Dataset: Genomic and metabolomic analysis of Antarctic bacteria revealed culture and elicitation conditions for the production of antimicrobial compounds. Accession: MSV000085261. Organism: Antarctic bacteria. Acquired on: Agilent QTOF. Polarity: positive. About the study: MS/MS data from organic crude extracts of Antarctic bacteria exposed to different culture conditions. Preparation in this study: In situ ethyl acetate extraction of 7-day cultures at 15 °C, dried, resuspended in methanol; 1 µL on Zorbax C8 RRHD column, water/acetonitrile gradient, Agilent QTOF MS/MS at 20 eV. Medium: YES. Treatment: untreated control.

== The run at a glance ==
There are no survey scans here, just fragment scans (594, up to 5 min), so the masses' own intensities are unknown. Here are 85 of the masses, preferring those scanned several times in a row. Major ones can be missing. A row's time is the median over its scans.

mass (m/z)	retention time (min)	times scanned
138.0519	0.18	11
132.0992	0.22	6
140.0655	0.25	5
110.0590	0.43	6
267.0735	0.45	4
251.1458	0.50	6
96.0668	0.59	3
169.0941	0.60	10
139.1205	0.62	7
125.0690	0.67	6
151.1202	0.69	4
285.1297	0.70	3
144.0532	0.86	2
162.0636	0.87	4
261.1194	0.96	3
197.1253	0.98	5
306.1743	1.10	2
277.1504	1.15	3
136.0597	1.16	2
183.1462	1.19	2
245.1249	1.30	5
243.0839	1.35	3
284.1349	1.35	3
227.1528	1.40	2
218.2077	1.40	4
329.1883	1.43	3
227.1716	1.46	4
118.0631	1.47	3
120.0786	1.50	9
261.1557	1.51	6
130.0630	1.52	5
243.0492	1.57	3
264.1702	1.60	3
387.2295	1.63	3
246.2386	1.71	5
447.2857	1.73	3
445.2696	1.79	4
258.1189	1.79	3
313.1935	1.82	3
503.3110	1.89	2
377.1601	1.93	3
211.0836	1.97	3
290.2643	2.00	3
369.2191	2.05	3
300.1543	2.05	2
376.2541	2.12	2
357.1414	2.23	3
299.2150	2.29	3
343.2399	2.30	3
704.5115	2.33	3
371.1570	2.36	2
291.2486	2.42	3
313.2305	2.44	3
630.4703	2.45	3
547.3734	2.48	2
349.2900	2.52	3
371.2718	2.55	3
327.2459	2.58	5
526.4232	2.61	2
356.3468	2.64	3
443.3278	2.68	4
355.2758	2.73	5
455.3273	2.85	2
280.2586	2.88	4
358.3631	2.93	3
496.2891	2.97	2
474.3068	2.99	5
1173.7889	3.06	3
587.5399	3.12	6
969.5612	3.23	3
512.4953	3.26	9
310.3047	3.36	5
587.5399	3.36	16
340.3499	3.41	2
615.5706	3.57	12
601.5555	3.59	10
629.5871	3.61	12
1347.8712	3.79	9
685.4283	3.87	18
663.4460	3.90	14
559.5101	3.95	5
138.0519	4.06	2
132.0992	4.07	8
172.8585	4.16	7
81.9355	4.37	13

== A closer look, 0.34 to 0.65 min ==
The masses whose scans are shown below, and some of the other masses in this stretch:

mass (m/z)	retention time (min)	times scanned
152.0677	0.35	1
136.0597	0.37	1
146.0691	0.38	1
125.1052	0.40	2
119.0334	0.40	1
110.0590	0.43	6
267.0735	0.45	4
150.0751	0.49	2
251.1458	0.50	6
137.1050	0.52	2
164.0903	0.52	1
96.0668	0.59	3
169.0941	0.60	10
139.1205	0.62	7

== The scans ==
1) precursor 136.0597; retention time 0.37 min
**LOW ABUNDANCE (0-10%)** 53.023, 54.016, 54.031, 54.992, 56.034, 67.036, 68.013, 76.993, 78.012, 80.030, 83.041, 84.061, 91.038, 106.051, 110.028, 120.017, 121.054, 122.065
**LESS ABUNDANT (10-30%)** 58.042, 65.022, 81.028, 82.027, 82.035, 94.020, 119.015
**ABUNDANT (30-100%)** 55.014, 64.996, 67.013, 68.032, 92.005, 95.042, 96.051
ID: Ion formula probably C5H6N5+. This scan alone may not settle the call. Some main peaks are unassigned, so the spectrum may be mixed.

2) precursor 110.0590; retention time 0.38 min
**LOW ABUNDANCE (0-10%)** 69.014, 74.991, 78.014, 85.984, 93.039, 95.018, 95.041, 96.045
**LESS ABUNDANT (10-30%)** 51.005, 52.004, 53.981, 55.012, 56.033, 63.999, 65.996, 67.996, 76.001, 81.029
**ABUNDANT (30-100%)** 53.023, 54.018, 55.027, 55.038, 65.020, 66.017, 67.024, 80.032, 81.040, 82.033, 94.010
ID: Ion formula probably C6H8NO+. This scan alone may not settle the call. Some main peaks are unassigned, so the spectrum may be mixed.

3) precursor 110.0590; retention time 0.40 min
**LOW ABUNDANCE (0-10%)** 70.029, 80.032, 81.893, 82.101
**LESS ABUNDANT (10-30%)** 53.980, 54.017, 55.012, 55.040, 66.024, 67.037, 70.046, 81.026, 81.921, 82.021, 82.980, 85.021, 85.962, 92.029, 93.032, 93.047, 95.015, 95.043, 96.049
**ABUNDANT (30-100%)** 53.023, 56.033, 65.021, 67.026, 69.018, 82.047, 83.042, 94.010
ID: Precursor loses NH3 to 93.032. Ion formula probably C6H8NO+. This scan alone may not settle the call.

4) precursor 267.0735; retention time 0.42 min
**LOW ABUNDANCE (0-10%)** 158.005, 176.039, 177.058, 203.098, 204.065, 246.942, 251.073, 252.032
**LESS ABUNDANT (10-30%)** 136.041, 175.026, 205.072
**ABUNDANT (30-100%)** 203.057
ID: Precursor loses CH2O2 + H2O to 203.057. Ion formula probably C10H16N2NaO3S+. This scan alone may not settle the call.
Candidates for C10H16N2O3S [M+Na]+, with the chance of each:
Cyclo(L-Pro-OMet), C[S+]([O-])CCC1NC(=O)C2CCCN2C1=O (0.22)
none of these (0.78)

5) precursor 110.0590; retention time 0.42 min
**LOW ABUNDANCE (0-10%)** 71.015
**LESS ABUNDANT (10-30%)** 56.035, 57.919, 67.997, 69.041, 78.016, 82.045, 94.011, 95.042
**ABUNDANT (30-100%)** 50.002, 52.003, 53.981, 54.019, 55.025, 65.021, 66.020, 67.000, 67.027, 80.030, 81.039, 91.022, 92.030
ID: The ion is C6H8NO+. This scan alone may not settle the call. Some main peaks are unassigned, so the spectrum may be mixed.

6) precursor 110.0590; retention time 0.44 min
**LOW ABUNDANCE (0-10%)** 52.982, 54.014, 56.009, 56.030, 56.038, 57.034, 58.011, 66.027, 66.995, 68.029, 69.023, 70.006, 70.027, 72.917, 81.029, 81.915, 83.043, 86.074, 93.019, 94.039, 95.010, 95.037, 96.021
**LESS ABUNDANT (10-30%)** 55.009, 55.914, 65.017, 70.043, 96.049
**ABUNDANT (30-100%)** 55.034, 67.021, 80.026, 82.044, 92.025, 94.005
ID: The ion is C6H8NO+. This scan alone may not settle the call.

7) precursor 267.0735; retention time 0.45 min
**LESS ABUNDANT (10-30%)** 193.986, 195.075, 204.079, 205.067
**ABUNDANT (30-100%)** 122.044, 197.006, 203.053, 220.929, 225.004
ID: Ion formula probably C10H16N2NaO3S+. This scan alone may not settle the call.

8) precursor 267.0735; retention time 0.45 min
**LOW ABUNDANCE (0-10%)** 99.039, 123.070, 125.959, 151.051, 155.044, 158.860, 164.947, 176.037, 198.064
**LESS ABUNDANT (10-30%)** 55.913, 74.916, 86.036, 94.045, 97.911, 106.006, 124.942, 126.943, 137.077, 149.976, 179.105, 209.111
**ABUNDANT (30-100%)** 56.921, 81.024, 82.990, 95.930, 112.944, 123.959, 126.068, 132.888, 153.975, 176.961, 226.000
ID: Ion formula probably C10H16N2NaO3S+. This scan alone may not settle the call. Some main peaks are unassigned, so the spectrum may be mixed.

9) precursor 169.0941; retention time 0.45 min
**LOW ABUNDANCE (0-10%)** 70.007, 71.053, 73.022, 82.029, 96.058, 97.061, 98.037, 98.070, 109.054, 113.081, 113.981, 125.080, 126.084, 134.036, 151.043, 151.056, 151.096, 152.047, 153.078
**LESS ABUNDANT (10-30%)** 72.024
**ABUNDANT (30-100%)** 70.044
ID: Ion formula probably C6H14N2NaO2+. Another ion of the same compound would help confirm this. Some main peaks are unassigned, so the spectrum may be mixed.

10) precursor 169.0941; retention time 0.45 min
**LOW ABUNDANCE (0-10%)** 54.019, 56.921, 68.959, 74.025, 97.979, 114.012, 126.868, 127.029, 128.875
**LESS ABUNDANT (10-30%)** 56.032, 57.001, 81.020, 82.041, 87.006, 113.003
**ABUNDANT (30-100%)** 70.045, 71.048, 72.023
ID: Fragments with one fitting formula: 74.025 C2H4NO2+. No confident formula. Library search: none.

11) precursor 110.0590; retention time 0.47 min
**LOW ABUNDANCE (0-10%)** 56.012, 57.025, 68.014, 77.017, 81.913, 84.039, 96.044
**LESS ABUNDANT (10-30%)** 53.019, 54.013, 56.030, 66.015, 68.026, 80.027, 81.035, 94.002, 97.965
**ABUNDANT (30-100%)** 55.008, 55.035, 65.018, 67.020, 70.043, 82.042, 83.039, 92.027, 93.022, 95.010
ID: Ion formula probably C6H8NO+. This scan alone may not settle the call.

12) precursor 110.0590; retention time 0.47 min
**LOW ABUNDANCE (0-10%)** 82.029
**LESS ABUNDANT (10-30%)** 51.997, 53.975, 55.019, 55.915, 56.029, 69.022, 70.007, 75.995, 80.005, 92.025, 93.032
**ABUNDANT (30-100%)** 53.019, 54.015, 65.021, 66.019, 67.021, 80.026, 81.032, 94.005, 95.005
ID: Precursor loses NH3 to 93.032. The ion is C6H8NO+. This scan alone may not settle the call. Some main peaks are unassigned, so the spectrum may be mixed.

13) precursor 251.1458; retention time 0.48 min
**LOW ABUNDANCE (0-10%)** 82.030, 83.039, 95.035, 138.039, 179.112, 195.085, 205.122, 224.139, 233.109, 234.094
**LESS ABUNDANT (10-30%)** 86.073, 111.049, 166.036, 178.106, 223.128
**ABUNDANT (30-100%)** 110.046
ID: No confident formula. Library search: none.

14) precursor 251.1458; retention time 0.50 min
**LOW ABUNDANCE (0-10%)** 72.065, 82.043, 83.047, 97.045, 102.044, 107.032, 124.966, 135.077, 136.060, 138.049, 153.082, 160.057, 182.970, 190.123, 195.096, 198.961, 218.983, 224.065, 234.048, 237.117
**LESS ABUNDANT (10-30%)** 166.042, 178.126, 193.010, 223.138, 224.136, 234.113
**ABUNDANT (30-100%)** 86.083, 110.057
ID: Precursor loses HCN to 224.136. Fragments with one fitting formula: 107.032 C3H7O4+. No confident formula. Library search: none.

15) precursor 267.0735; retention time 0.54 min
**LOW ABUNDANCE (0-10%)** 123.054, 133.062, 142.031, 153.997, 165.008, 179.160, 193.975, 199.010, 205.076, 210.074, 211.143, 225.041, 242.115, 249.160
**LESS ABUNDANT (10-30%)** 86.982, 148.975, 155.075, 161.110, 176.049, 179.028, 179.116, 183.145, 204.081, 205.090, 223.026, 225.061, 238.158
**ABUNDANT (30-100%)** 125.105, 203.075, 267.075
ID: Ion formula probably C10H16N2NaO3S+. This scan alone may not settle the call.
Candidates for C10H16N2O3S [M+Na]+, with the chance of each:
Cyclo(L-Pro-OMet), C[S+]([O-])CCC1NC(=O)C2CCCN2C1=O (0.22)
none of these (0.78)

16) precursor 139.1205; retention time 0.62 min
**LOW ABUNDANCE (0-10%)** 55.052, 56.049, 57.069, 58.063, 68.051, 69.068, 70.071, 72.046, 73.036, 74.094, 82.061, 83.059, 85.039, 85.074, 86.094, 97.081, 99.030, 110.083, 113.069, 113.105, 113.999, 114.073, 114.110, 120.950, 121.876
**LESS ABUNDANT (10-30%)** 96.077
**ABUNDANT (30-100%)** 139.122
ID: Fragments with one fitting formula: 69.068 C5H9+, 57.069 C4H9+. No confident formula. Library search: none.

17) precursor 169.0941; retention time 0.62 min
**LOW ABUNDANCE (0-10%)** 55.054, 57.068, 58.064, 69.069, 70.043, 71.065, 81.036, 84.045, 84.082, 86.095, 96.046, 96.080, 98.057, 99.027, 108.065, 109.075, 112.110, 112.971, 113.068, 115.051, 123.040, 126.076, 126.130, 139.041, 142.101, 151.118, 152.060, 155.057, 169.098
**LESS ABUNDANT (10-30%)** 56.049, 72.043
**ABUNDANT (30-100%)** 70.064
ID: Fragments with one fitting formula: 72.043 C3H6NO+, 70.064 C4H8N+, 56.049 C3H6N+. Commonly read as 70.064 (proline immonium), though other structures fit. No confident formula. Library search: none.

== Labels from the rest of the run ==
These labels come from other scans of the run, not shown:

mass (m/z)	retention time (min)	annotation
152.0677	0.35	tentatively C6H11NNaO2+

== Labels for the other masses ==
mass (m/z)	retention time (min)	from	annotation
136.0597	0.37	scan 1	tentatively C5H6N5+ (the spectrum may be mixed)
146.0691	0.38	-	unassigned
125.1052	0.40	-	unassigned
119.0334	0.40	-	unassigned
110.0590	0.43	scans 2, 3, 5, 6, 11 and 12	tentatively C6H8NO+ (the spectrum may be mixed)
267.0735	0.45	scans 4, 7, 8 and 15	tentatively C10H16N2NaO3S+
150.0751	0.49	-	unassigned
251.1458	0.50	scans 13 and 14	unassigned
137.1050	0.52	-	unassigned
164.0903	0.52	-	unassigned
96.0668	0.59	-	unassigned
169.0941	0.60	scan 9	tentatively C6H14N2NaO2+ (the spectrum may be mixed)
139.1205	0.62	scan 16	unassigned